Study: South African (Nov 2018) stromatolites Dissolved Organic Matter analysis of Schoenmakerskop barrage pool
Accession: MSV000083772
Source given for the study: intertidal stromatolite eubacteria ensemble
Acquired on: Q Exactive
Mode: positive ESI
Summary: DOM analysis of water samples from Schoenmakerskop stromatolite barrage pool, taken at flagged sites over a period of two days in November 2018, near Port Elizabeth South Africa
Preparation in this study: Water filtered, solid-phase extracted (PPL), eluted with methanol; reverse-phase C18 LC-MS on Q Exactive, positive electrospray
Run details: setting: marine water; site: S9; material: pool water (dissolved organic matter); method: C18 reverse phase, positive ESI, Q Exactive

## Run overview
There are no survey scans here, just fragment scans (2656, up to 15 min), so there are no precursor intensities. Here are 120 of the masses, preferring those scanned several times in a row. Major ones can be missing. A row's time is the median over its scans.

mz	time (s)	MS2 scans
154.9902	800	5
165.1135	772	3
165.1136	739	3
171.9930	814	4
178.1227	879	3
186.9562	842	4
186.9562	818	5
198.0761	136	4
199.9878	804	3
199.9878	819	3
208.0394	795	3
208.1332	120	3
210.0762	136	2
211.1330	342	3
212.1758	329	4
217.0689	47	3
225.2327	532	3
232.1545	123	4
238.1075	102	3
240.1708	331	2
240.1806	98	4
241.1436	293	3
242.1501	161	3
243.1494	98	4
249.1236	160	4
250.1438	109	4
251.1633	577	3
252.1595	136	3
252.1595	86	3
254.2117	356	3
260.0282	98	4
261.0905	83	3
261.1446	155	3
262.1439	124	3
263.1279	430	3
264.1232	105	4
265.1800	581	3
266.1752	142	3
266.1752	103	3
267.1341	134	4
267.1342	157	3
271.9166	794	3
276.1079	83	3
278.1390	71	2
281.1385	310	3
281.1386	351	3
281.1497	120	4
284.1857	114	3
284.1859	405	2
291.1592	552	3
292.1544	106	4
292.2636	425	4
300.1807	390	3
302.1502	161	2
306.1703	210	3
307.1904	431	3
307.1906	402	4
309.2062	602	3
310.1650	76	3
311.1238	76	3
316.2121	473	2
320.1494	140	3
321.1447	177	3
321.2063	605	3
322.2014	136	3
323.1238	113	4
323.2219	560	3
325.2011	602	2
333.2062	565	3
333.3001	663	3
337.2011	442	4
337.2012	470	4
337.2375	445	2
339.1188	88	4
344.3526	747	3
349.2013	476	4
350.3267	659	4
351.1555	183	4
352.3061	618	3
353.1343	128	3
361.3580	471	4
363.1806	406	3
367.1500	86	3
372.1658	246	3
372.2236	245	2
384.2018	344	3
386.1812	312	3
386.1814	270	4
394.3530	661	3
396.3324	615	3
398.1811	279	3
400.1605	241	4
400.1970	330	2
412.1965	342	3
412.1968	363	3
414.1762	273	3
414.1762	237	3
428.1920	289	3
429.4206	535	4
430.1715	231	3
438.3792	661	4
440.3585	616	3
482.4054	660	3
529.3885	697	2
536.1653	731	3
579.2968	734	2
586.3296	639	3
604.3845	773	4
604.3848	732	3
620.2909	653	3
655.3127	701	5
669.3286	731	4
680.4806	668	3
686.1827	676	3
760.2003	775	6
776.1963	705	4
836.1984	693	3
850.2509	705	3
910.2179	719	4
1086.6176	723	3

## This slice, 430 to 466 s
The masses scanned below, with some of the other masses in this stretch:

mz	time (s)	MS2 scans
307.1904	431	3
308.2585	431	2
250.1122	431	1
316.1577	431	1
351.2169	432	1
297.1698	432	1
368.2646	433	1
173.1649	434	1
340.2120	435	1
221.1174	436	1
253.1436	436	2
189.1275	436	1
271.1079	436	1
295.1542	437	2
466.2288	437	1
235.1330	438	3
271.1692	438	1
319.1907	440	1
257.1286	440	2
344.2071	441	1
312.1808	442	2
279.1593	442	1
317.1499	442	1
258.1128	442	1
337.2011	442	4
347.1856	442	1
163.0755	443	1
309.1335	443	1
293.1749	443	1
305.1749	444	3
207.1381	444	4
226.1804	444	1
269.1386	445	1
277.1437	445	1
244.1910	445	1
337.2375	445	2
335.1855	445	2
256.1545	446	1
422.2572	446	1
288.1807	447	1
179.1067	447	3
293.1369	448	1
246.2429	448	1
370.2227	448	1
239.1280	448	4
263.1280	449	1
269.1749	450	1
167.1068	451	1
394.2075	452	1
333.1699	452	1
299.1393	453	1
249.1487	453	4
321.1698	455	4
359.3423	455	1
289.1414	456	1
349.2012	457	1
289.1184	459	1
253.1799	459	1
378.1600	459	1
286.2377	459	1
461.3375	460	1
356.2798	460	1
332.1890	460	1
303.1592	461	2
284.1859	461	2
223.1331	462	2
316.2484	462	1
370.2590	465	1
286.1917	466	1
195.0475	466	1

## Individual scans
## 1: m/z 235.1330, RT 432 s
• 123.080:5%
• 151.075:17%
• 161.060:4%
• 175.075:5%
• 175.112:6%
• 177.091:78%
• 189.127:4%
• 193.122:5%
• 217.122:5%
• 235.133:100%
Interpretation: Ion formula C14H19O3+; adduct and structure open.
Peak assignments:
235.133 = C14H19O3+ (precursor)
217.122 = C14H17O2+ loss of H2O
193.122 = C12H17O2+ loss of C2H2O
189.127 = C13H17O+ loss of CH2O2
177.091 = C11H13O2+ loss of C3H6O
175.112 = C12H15O+ loss of C2H4O2
175.075 = C11H11O2+ loss of C3H8O
161.060 = C10H9O2+ loss of C4H10O
151.075 = C9H11O2+ loss of C5H8O
123.080 = C8H11O+

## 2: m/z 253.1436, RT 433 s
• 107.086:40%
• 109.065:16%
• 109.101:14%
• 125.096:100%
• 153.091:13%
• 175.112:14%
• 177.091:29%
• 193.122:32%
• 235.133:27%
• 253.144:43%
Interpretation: Ion formula C14H21O4+; adduct and structure open.
Peak assignments:
253.144 = C14H21O4+ (precursor)
235.133 = C14H19O3+ loss of H2O
193.122 = C12H17O2+ loss of C2H4O2
177.091 = C11H13O2+ loss of C3H8O2
175.112 = C12H15O+ loss of C2H6O3
153.091 = C9H13O2+
125.096 = C8H13O+
109.101 = C8H13+
109.065 = C7H9O+
107.086 = C8H11+

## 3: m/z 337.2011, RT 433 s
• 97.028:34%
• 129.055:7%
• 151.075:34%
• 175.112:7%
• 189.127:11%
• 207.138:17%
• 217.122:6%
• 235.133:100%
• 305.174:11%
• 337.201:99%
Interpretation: Ion formula C19H29O5+; adduct and structure open.
Peak assignments:
337.201 = C19H29O5+ (precursor)
305.174 = C18H25O4+ loss of CH4O
235.133 = C14H19O3+
217.122 = C14H17O2+
207.138 = C13H19O2+
189.127 = C13H17O+
175.112 = C12H15O+
151.075 = C9H11O2+
129.055 = C6H9O3+
97.028 = C5H5O2+

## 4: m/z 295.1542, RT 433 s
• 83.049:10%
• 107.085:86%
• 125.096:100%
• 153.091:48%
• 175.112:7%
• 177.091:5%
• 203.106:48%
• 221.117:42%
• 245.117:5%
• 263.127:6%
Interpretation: Ion formula C16H23O5+; adduct and structure open.
Peak assignments:
263.127 = C15H19O4+ loss of CH4O
245.117 = C15H17O3+
221.117 = C13H17O3+ loss of C3H6O2
203.106 = C13H15O2+ loss of C3H8O3
177.091 = C11H13O2+
175.112 = C12H15O+
153.091 = C9H13O2+
125.096 = C8H13O+
107.085 = C8H11+
83.049 = C5H7O+

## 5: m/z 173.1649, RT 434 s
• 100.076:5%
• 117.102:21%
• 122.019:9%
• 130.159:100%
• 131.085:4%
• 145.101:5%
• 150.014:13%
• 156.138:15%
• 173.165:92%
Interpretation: C9H21N2O+; most likely C9H20N2O as [M+H]+. No structure assigned. Class: Organic carbonic acids and derivatives.
Peak assignments:
173.165 = C9H21N2O+ (precursor)
156.138 = C9H18NO+ loss of NH3
130.159 = C8H20N+ loss of HNCO
117.102 = C5H13N2O+ loss of C4H8
100.076 = C5H10NO+ loss of C4H11N
Possible structures for C9H20N2O [M+H]+ (probability):
1,1-dibutylurea, CCCCN(CCCC)C(N)=O 0.37
other 0.63

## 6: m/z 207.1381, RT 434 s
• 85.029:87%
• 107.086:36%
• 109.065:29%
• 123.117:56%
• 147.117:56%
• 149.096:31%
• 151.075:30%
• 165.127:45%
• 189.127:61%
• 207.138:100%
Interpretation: Ion formula C13H19O2+; adduct and structure open.
Peak assignments:
207.138 = C13H19O2+ (precursor)
189.127 = C13H17O+ loss of H2O
165.127 = C11H17O+ loss of C2H2O
151.075 = C9H11O2+ loss of C4H8
149.096 = C10H13O+ loss of C3H6O
147.117 = C11H15+ loss of C2H4O2
123.117 = C9H15+ loss of C4H4O2
109.065 = C7H9O+ loss of C6H10O
107.086 = C8H11+
85.029 = C4H5O2+

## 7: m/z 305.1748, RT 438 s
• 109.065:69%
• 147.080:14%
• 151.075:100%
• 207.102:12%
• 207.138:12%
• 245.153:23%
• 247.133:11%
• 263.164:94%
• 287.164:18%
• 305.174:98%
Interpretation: Ion formula C18H25O4+; adduct and structure open.
Peak assignments:
305.174 = C18H25O4+ (precursor)
287.164 = C18H23O3+ loss of H2O
263.164 = C16H23O3+ loss of C2H2O
247.133 = C15H19O3+ loss of C3H6O
245.153 = C16H21O2+ loss of C2H4O2
207.138 = C13H19O2+ loss of C5H6O2
207.102 = C12H15O3+ loss of C6H10O
151.075 = C9H11O2+
147.080 = C10H11O+
109.065 = C7H9O+

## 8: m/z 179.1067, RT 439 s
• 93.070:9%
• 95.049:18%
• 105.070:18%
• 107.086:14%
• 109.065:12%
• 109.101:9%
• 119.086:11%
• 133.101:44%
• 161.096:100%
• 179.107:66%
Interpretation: Ion formula C11H15O2+; adduct and structure open. Possibly formed in the source.
Peak assignments:
179.107 = C11H15O2+ (precursor)
161.096 = C11H13O+ loss of H2O
133.101 = C10H13+ loss of CH2O2
119.086 = C9H11+ loss of C2H4O2
109.101 = C8H13+ loss of C3H2O2
109.065 = C7H9O+ loss of C4H6O
107.086 = C8H11+ loss of C3H4O2
105.070 = C8H9+ loss of C3H6O2
95.049 = C6H7O+ loss of C5H8O
93.070 = C7H9+ loss of C4H6O2

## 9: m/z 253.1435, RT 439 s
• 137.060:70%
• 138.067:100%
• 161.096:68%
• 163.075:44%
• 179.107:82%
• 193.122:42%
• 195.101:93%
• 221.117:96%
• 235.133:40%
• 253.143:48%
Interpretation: Ion formula C14H21O4+; adduct and structure open.
Peak assignments:
253.143 = C14H21O4+ (precursor)
235.133 = C14H19O3+ loss of H2O
221.117 = C13H17O3+ loss of CH4O
195.101 = C11H15O3+ loss of C3H6O
193.122 = C12H17O2+ loss of C2H4O2
179.107 = C11H15O2+ loss of C3H6O2
163.075 = C10H11O2+ loss of C4H10O2
161.096 = C11H13O+ loss of C3H8O3
138.067 = C8H10O2+•
137.060 = C8H9O2+

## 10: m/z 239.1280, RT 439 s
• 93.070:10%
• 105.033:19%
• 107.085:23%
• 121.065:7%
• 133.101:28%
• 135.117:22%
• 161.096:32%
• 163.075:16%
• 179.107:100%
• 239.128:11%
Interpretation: Level 3: related to the [M+H]+ ion of Loliolide, CC1(C)CC(O)CC2(C)OC(=O)C=C12, with +C2H2O (+42.0106 Da). (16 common, 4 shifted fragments) So [M+H]+ of C13H18O4. Most simply an acetyl group added, position undetermined. The link is tentative.
Peak assignments:
239.128 = C13H19O4+ (precursor)
179.107 = C11H15O2+ loss of C2H4O2
163.075 = C10H11O2+ loss of C3H8O2
161.096 = C11H13O+ loss of C2H6O3
135.117 = C10H15+
133.101 = C10H13+
121.065 = C8H9O+
107.085 = C8H11+
93.070 = C7H9+

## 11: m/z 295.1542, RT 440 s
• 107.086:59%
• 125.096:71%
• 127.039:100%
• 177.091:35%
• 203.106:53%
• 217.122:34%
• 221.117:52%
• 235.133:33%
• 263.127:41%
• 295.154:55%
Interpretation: Ion formula C16H23O5+; adduct and structure open.
Peak assignments:
295.154 = C16H23O5+ (precursor)
263.127 = C15H19O4+ loss of CH4O
235.133 = C14H19O3+ loss of C2H4O2
221.117 = C13H17O3+ loss of C3H6O2
217.122 = C14H17O2+ loss of C2H6O3
203.106 = C13H15O2+ loss of C3H8O3
177.091 = C11H13O2+
127.039 = C6H7O3+
125.096 = C8H13O+
107.086 = C8H11+

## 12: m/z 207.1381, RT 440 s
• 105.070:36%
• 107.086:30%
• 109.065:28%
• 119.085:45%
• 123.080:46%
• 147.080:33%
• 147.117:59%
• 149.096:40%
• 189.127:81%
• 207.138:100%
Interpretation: Ion formula C13H19O2+; adduct and structure open.
Peak assignments:
207.138 = C13H19O2+ (precursor)
189.127 = C13H17O+ loss of H2O
149.096 = C10H13O+ loss of C3H6O
147.117 = C11H15+ loss of C2H4O2
147.080 = C10H11O+ loss of C3H8O
123.080 = C8H11O+ loss of C5H8O
119.085 = C9H11+ loss of C4H8O2
109.065 = C7H9O+ loss of C6H10O
107.086 = C8H11+
105.070 = C8H9+

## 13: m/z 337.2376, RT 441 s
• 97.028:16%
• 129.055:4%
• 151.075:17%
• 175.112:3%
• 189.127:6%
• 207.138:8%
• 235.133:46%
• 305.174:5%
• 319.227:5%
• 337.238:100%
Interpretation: Ion formula C20H33O4+; adduct and structure open.
Peak assignments:
337.238 = C20H33O4+ (precursor)
319.227 = C20H31O3+ loss of H2O
235.133 = C14H19O3+
207.138 = C13H19O2+
189.127 = C13H17O+
175.112 = C12H15O+
151.075 = C9H11O2+
129.055 = C6H9O3+
97.028 = C5H5O2+

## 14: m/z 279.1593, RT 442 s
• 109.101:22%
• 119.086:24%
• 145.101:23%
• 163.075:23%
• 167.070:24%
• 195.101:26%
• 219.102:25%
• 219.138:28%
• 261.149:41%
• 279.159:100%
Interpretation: Ion formula C16H23O4+; adduct and structure open.
Peak assignments:
279.159 = C16H23O4+ (precursor)
261.149 = C16H21O3+ loss of H2O
219.138 = C14H19O2+ loss of C2H4O2
219.102 = C13H15O3+ loss of C3H8O
195.101 = C11H15O3+ loss of C5H8O
167.070 = C9H11O3+
163.075 = C10H11O2+
145.101 = C11H13+
119.086 = C9H11+
109.101 = C8H13+

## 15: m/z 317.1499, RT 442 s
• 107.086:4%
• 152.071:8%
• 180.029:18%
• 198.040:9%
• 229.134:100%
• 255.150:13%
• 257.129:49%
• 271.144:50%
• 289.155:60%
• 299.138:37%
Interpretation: C17H21N2O4+; most likely C17H20N2O4 as [M+H]+. No structure assigned. Class: Tetrapyrroles and derivatives.
Peak assignments:
299.138 = C17H19N2O3+ loss of H2O
289.155 = C16H21N2O3+ loss of CO
271.144 = C16H19N2O2+ loss of CH2O2
257.129 = C15H17N2O2+ loss of C2H4O2
255.150 = C16H19N2O+ loss of CH2O3
229.134 = C14H17N2O+ loss of C3H4O3
180.029 = C8H6NO4+
152.071 = C8H10NO2+
107.086 = C8H11+
Possible structures for C17H20N2O4 [M+H]+ (probability):
CCC1=C(C)C(=O)NC1=Cc1[nH]c(C=O)c(CCC(=O)O)c1C (in silico) 0.11
CCC1=C(C)C(=Cc2[nH]c(C=O)c(CCC(=O)O)c2C)NC1=O (in silico) 0.05
other 0.84

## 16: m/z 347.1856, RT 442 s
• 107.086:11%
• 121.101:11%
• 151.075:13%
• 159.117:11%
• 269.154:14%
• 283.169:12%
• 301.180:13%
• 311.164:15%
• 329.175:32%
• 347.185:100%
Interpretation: Ion formula C20H27O5+; adduct and structure open.
Peak assignments:
347.185 = C20H27O5+ (precursor)
329.175 = C20H25O4+ loss of H2O
311.164 = C20H23O3+ loss of 2 H2O
301.180 = C19H25O3+ loss of CH2O2
283.169 = C19H23O2+ loss of CH2O2 + H2O
269.154 = C18H21O2+ loss of C2H6O3
159.117 = C12H15+
151.075 = C9H11O2+
121.101 = C9H13+
107.086 = C8H11+

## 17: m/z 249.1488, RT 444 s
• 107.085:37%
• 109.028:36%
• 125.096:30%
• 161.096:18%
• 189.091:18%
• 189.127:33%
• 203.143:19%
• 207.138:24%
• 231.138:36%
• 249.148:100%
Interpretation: Ion formula C15H21O3+; adduct and structure open.
Peak assignments:
249.148 = C15H21O3+ (precursor)
231.138 = C15H19O2+ loss of H2O
207.138 = C13H19O2+ loss of C2H2O
203.143 = C14H19O+ loss of CH2O2
189.127 = C13H17O+ loss of C2H4O2
189.091 = C12H13O2+ loss of C3H8O
161.096 = C11H13O+ loss of C4H8O2
125.096 = C8H13O+
109.028 = C6H5O2+
107.085 = C8H11+

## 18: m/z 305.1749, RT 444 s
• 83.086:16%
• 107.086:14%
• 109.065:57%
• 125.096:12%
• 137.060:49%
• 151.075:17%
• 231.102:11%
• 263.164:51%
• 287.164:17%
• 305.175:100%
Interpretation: Ion formula C18H25O4+; adduct and structure open. Class: Prenol lipids.
Peak assignments:
305.175 = C18H25O4+ (precursor)
287.164 = C18H23O3+ loss of H2O
263.164 = C16H23O3+ loss of C2H2O
231.102 = C14H15O3+ loss of C4H10O
151.075 = C9H11O2+
137.060 = C8H9O2+
125.096 = C8H13O+
109.065 = C7H9O+
107.086 = C8H11+
83.086 = C6H11+

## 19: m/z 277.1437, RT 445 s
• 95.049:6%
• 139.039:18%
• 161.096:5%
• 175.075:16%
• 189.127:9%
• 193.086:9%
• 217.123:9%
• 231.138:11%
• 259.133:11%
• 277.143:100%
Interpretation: Ion formula C16H21O4+; adduct and structure open.
Peak assignments:
277.143 = C16H21O4+ (precursor)
259.133 = C16H19O3+ loss of H2O
231.138 = C15H19O2+ loss of CH2O2
217.123 = C14H17O2+ loss of C2H4O2
193.086 = C11H13O3+ loss of C5H8O
189.127 = C13H17O+ loss of C3H4O3
175.075 = C11H11O2+
161.096 = C11H13O+
139.039 = C7H7O3+
95.049 = C6H7O+

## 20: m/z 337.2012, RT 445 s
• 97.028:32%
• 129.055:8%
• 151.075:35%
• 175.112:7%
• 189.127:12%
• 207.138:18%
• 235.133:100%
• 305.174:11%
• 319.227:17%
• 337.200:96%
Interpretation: Ion formula C19H29O5+; adduct and structure open.
Peak assignments:
337.200 = C19H29O5+ (precursor)
305.174 = C18H25O4+ loss of CH4O
235.133 = C14H19O3+
207.138 = C13H19O2+
189.127 = C13H17O+
175.112 = C12H15O+
151.075 = C9H11O2+
129.055 = C6H9O3+
97.028 = C5H5O2+

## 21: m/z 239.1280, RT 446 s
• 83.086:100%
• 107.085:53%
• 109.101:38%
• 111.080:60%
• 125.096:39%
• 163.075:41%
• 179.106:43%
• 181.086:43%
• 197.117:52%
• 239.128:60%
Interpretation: Ion formula C13H19O4+; adduct and structure open. Class: Benzene and substituted derivatives.
Peak assignments:
239.128 = C13H19O4+ (precursor)
197.117 = C11H17O3+ loss of C2H2O
181.086 = C10H13O3+ loss of C3H6O
179.106 = C11H15O2+ loss of C2H4O2
163.075 = C10H11O2+ loss of C3H8O2
125.096 = C8H13O+
111.080 = C7H11O+
109.101 = C8H13+
107.085 = C8H11+
83.086 = C6H11+

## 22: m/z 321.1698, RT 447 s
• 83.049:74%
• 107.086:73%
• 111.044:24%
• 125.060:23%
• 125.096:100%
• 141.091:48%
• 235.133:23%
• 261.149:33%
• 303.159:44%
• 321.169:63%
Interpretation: Ion formula C18H25O5+; adduct and structure open.
Peak assignments:
321.169 = C18H25O5+ (precursor)
303.159 = C18H23O4+ loss of H2O
261.149 = C16H21O3+ loss of C2H4O2
235.133 = C14H19O3+ loss of C4H6O2
141.091 = C8H13O2+
125.096 = C8H13O+
125.060 = C7H9O2+
111.044 = C6H7O2+
107.086 = C8H11+
83.049 = C5H7O+

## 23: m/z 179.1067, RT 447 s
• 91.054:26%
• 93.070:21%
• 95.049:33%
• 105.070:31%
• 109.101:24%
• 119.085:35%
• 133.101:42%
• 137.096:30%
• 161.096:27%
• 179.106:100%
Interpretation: Ion formula C11H15O2+; adduct and structure open.
Peak assignments:
179.106 = C11H15O2+ (precursor)
161.096 = C11H13O+ loss of H2O
137.096 = C9H13O+ loss of C2H2O
133.101 = C10H13+ loss of CH2O2
119.085 = C9H11+ loss of C2H4O2
109.101 = C8H13+ loss of C3H2O2
105.070 = C8H9+ loss of C3H6O2
95.049 = C6H7O+ loss of C5H8O
93.070 = C7H9+ loss of C4H6O2
91.054 = C7H7+ loss of C4H8O2

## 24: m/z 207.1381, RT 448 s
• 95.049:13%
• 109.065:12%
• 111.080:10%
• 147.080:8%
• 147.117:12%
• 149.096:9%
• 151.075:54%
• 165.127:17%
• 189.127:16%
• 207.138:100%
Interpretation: Ion formula C13H19O2+; adduct and structure open.
Peak assignments:
207.138 = C13H19O2+ (precursor)
189.127 = C13H17O+ loss of H2O
165.127 = C11H17O+ loss of C2H2O
151.075 = C9H11O2+ loss of C4H8
149.096 = C10H13O+ loss of C3H6O
147.117 = C11H15+ loss of C2H4O2
147.080 = C10H11O+ loss of C3H8O
111.080 = C7H11O+ loss of C6H8O
109.065 = C7H9O+ loss of C6H10O
95.049 = C6H7O+

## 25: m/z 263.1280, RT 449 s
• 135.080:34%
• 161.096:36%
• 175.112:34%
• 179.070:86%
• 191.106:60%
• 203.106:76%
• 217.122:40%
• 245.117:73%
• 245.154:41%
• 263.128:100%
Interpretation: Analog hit: Terrecyclic Acid | C=C1C(=O)CC2C3CCC(C(=O)O)C12CC3(C)C | [M+H]+ | delta +13.9793 | +O -H2. (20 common, 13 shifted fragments) Likely C15H18O4, observed as [M+H]+. The link is tentative.
Peak assignments:
263.128 = C15H19O4+ (precursor)
245.117 = C15H17O3+ loss of H2O
217.122 = C14H17O2+ loss of CH2O2
203.106 = C13H15O2+ loss of C2H4O2
191.106 = C12H15O2+ loss of C3H4O2
179.070 = C10H11O3+ loss of C5H8O
175.112 = C12H15O+ loss of C3H4O3
161.096 = C11H13O+
135.080 = C9H11O+

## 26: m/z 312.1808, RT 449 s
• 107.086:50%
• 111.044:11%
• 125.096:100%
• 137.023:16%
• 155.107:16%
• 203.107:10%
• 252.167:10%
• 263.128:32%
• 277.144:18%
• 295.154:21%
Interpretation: C16H26NO5+; most likely C16H22O5 as [M+NH4]+. No structure assigned.
Peak assignments:
295.154 = C16H23O5+ loss of NH3
277.144 = C16H21O4+ loss of H2O + NH3
263.128 = C15H19O4+
203.107 = C13H15O2+
155.107 = C9H15O2+
137.023 = C7H5O3+
125.096 = C8H13O+
111.044 = C6H7O2+
107.086 = C8H11+

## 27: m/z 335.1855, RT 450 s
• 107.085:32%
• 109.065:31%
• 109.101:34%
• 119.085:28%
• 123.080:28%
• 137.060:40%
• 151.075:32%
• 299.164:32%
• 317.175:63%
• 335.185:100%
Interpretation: Ion formula C19H27O5+; adduct and structure open.
Peak assignments:
335.185 = C19H27O5+ (precursor)
317.175 = C19H25O4+ loss of H2O
299.164 = C19H23O3+ loss of 2 H2O
151.075 = C9H11O2+
137.060 = C8H9O2+
123.080 = C8H11O+
119.085 = C9H11+
109.101 = C8H13+
109.065 = C7H9O+
107.085 = C8H11+

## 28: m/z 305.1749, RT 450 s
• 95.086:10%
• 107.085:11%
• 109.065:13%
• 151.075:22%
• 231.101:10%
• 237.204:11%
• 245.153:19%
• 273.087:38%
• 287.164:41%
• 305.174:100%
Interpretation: Ion formula C18H25O4+; adduct and structure open.
Peak assignments:
305.174 = C18H25O4+ (precursor)
287.164 = C18H23O3+ loss of H2O
245.153 = C16H21O2+ loss of C2H4O2
231.101 = C14H15O3+ loss of C4H10O
151.075 = C9H11O2+
109.065 = C7H9O+
107.085 = C8H11+
95.086 = C7H11+

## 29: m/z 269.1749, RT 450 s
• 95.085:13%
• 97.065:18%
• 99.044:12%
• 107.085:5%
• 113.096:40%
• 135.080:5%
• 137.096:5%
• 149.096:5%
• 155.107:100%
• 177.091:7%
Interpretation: C15H25O4+; most likely C15H24O4 as [M+H]+. No structure assigned.
Peak assignments:
155.107 = C9H15O2+
149.096 = C10H13O+
137.096 = C9H13O+
135.080 = C9H11O+
113.096 = C7H13O+
107.085 = C8H11+
99.044 = C5H7O2+
97.065 = C6H9O+
95.085 = C7H11+

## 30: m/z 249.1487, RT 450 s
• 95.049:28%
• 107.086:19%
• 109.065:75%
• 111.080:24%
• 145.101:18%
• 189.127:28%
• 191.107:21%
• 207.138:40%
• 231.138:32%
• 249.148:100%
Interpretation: Ion formula C15H21O3+; adduct and structure open.
Peak assignments:
249.148 = C15H21O3+ (precursor)
231.138 = C15H19O2+ loss of H2O
207.138 = C13H19O2+ loss of C2H2O
191.107 = C12H15O2+ loss of C3H6O
189.127 = C13H17O+ loss of C2H4O2
145.101 = C11H13+
111.080 = C7H11O+
109.065 = C7H9O+
107.086 = C8H11+
95.049 = C6H7O+

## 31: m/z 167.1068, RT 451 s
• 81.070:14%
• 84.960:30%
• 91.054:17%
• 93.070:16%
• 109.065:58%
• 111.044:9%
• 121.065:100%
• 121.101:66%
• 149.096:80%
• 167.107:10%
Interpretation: C10H15O2+; most likely C10H14O2 as [M+H]+. No structure assigned.
Peak assignments:
167.107 = C10H15O2+ (precursor)
149.096 = C10H13O+ loss of H2O
121.101 = C9H13+ loss of CH2O2
121.065 = C8H9O+ loss of C2H6O
111.044 = C6H7O2+ loss of C4H8
109.065 = C7H9O+ loss of C3H6O
93.070 = C7H9+ loss of C3H6O2
91.054 = C7H7+ loss of C3H8O2
81.070 = C6H9+ loss of C4H6O2

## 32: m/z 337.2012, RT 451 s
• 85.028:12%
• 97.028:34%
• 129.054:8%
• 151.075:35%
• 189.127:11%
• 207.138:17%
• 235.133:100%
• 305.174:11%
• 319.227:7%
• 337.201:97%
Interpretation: Ion formula C19H29O5+; adduct and structure open.
Peak assignments:
337.201 = C19H29O5+ (precursor)
305.174 = C18H25O4+ loss of CH4O
235.133 = C14H19O3+
207.138 = C13H19O2+
189.127 = C13H17O+
151.075 = C9H11O2+
129.054 = C6H9O3+
97.028 = C5H5O2+
85.028 = C4H5O2+

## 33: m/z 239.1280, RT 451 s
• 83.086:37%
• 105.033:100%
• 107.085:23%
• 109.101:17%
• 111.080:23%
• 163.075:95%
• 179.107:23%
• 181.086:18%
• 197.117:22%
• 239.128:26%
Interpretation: C13H19O4+; most likely C13H18O4 as [M+H]+. No structure assigned. Class: Benzene and substituted derivatives.
Peak assignments:
239.128 = C13H19O4+ (precursor)
197.117 = C11H17O3+ loss of C2H2O
181.086 = C10H13O3+ loss of C3H6O
179.107 = C11H15O2+ loss of C2H4O2
163.075 = C10H11O2+ loss of C3H8O2
111.080 = C7H11O+
109.101 = C8H13+
107.085 = C8H11+
105.033 = C7H5O+
83.086 = C6H11+

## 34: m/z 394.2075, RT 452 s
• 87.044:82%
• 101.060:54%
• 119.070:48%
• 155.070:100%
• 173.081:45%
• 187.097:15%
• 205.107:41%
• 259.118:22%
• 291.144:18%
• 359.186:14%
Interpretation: C17H32NO9+; most likely C17H28O9 as [M+NH4]+. No structure assigned.
Peak assignments:
291.144 = C13H23O7+
259.118 = C12H19O6+
205.107 = C9H17O5+
187.097 = C9H15O4+
173.081 = C8H13O4+
155.070 = C8H11O3+
119.070 = C5H11O3+
101.060 = C5H9O2+
87.044 = C4H7O2+

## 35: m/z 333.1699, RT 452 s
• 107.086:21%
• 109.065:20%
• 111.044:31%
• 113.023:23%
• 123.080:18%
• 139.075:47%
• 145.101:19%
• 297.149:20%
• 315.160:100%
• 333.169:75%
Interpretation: Ion formula C19H25O5+; adduct and structure open.
Peak assignments:
333.169 = C19H25O5+ (precursor)
315.160 = C19H23O4+ loss of H2O
297.149 = C19H21O3+ loss of 2 H2O
145.101 = C11H13+
139.075 = C8H11O2+
123.080 = C8H11O+
113.023 = C5H5O3+
111.044 = C6H7O2+
109.065 = C7H9O+
107.086 = C8H11+

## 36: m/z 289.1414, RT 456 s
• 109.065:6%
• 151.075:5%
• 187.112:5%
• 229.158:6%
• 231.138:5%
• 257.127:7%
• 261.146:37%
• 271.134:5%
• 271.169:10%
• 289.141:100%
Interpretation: Losses from the precursor: CO to 261.146. Low-mass fragments fit 151.075 C9H11O2+, 109.065 C7H9O+. No formula scored well. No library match.

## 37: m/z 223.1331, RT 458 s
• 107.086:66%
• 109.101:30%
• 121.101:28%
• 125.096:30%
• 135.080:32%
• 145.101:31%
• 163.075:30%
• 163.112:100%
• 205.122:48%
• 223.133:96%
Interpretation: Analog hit: 2-(6-hydroxy-6-methyloctyl)-2H-furan-5-one | CCC(C)(O)CCCCCC1C=CC(=O)O1 | [M+H-H2O]+ | delta +13.9793 | +O -H2. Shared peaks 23, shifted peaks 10. Ion formula C13H19O3+. The formula is firmer than the structure.
Peak assignments:
223.133 = C13H19O3+ (precursor)
205.122 = C13H17O2+ loss of H2O
163.112 = C11H15O+ loss of C2H4O2
163.075 = C10H11O2+ loss of C3H8O
145.101 = C11H13+ loss of C2H6O3
135.080 = C9H11O+ loss of C4H8O2
125.096 = C8H13O+ loss of C5H6O2
121.101 = C9H13+
109.101 = C8H13+
107.086 = C8H11+

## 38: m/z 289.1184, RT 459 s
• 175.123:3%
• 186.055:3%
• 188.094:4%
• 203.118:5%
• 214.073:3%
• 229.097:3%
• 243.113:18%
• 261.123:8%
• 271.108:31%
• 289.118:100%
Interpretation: C15H17N2O4+; most likely C15H16N2O4 as [M+H]+. No structure assigned.
Peak assignments:
289.118 = C15H17N2O4+ (precursor)
271.108 = C15H15N2O3+ loss of H2O
261.123 = C14H17N2O3+ loss of CO
243.113 = C14H15N2O2+ loss of CH2O2
229.097 = C13H13N2O2+ loss of C2H4O2
203.118 = C12H15N2O+ loss of C3H2O3
188.094 = C11H12N2O+•
186.055 = C11H8NO2+
175.123 = C11H15N2+

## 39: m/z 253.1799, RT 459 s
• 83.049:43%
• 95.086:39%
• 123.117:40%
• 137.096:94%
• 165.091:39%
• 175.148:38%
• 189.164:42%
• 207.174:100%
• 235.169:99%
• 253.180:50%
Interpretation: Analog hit: 5-hydroxyculmorin | CC1(C)C(O)CCC2(C)C3C(O)CC2(C)C(O)C31 | [M+H-H2O]+ | delta +15.9949 | +O. (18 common, 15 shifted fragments) That gives C15H25O3+. The link is tentative.
Peak assignments:
253.180 = C15H25O3+ (precursor)
235.169 = C15H23O2+ loss of H2O
207.174 = C14H23O+ loss of CH2O2
175.148 = C13H19+ loss of C2H6O3
165.091 = C10H13O2+ loss of C5H12O
137.096 = C9H13O+
123.117 = C9H15+
95.086 = C7H11+
83.049 = C5H7O+

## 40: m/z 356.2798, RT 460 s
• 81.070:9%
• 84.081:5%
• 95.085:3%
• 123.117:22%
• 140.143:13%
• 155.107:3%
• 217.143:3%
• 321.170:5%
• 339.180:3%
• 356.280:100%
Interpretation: C20H38NO4+; most likely C20H37NO4 as [M+H]+. No structure assigned. Class: Fatty Acyls.
Peak assignments:
356.280 = C20H38NO4+ (precursor)
217.143 = C11H21O4+
155.107 = C9H15O2+
140.143 = C9H18N+
123.117 = C9H15+
95.085 = C7H11+
84.081 = C5H10N+
81.070 = C6H9+

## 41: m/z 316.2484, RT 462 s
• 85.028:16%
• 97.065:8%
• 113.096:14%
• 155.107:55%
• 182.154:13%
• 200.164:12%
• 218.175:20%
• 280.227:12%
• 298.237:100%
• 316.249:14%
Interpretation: Ion formula C17H34NO4+; adduct and structure open.
Peak assignments:
316.249 = C17H34NO4+ (precursor)
298.237 = C17H32NO3+ loss of H2O
280.227 = C17H30NO2+ loss of 2 H2O
218.175 = C11H24NO3+ loss of C6H10O
200.164 = C11H22NO2+
182.154 = C11H20NO+
155.107 = C9H15O2+
113.096 = C7H13O+
97.065 = C6H9O+
85.028 = C4H5O2+

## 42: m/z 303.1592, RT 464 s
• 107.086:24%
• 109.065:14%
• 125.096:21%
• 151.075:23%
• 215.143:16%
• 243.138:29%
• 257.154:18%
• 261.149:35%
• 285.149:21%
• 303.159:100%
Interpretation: Ion formula C18H23O4+; adduct and structure open.
Peak assignments:
303.159 = C18H23O4+ (precursor)
285.149 = C18H21O3+ loss of H2O
261.149 = C16H21O3+ loss of C2H2O
257.154 = C17H21O2+ loss of CH2O2
243.138 = C16H19O2+ loss of C2H4O2
215.143 = C15H19O+ loss of C3H4O3
151.075 = C9H11O2+
125.096 = C8H13O+
109.065 = C7H9O+
107.086 = C8H11+

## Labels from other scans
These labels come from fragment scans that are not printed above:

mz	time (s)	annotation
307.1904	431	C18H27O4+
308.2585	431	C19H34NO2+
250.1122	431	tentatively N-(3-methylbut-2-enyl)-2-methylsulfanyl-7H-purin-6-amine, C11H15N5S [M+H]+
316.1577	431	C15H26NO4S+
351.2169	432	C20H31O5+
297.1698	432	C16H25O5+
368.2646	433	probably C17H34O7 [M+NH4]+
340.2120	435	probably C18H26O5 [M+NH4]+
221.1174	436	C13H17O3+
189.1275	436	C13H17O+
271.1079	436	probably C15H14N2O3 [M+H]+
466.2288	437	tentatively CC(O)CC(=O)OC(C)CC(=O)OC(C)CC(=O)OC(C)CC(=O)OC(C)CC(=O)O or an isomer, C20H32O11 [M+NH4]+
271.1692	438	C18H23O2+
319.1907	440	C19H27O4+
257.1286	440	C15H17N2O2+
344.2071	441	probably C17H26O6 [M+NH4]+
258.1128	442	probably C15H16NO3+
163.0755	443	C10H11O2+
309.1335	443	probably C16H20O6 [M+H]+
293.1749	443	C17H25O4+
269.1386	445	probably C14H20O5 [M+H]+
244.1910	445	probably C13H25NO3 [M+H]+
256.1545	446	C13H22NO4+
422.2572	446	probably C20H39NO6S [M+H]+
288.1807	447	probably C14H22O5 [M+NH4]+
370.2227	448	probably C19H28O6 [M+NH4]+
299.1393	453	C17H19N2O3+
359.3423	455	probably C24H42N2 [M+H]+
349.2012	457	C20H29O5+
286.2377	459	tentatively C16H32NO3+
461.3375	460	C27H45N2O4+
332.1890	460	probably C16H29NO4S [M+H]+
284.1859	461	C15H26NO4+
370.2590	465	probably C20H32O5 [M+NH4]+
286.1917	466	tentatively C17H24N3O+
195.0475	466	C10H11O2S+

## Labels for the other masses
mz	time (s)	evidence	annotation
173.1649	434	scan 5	probably C9H20N2O [M+H]+
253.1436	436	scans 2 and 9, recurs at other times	C14H21O4+ (perhaps background, or a peak's tail)
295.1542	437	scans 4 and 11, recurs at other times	C16H23O5+ (perhaps background, or a peak's tail)
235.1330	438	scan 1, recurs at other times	C14H19O3+ (perhaps background, or a peak's tail)
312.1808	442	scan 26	probably C16H22O5 [M+NH4]+
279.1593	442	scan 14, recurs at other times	C16H23O4+ (perhaps background, or a peak's tail)
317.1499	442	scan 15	probably C17H20N2O4 [M+H]+
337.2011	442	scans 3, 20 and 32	C19H29O5+
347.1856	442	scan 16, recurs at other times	C20H27O5+ (perhaps background, or a peak's tail)
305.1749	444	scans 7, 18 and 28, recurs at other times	C18H25O4+ (perhaps background, or a peak's tail)
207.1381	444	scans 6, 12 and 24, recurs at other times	C13H19O2+ (perhaps background, or a peak's tail)
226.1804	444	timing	probably [M+H-H2O]+ of the molecule that gives 244.1910 (C13H25NO3)
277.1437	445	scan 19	C16H21O4+
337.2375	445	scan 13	C20H33O4+
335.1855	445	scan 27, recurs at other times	C19H27O5+ (perhaps background, or a peak's tail)
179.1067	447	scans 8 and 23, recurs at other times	C11H15O2+ (perhaps background, or a peak's tail)
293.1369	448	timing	probably [M+Na]+ of the molecule that gives 288.1807 (C14H22O5)
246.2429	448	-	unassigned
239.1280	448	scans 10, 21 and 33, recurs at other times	probably C13H18O4 [M+H]+ (perhaps background, or a peak's tail)
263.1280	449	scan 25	probably C15H18O4 [M+H]+
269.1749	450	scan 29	probably C15H24O4 [M+H]+
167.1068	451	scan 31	probably C10H14O2 [M+H]+
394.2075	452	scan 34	probably C17H28O9 [M+NH4]+
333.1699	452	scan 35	C19H25O5+
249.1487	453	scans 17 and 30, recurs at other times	C15H21O3+ (perhaps background, or a peak's tail)
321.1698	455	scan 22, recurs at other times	C18H25O5+ (perhaps background, or a peak's tail)
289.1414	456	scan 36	unassigned
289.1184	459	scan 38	probably C15H16N2O4 [M+H]+
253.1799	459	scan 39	C15H25O3+
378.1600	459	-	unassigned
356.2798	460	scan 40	probably C20H37NO4 [M+H]+
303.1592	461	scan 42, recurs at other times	C18H23O4+ (perhaps background, or a peak's tail)
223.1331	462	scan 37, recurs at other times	C13H19O3+ (perhaps background, or a peak's tail)
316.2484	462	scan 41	C17H34NO4+

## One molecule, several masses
- At 445 s, 2 masses probably come from one molecule, C13H25NO3: 244.1910 [M+H]+ and 226.1804 [M+H-H2O]+.
- At 447 s, 2 masses probably come from one molecule, C14H22O5: 288.1807 [M+NH4]+ and 293.1369 [M+Na]+.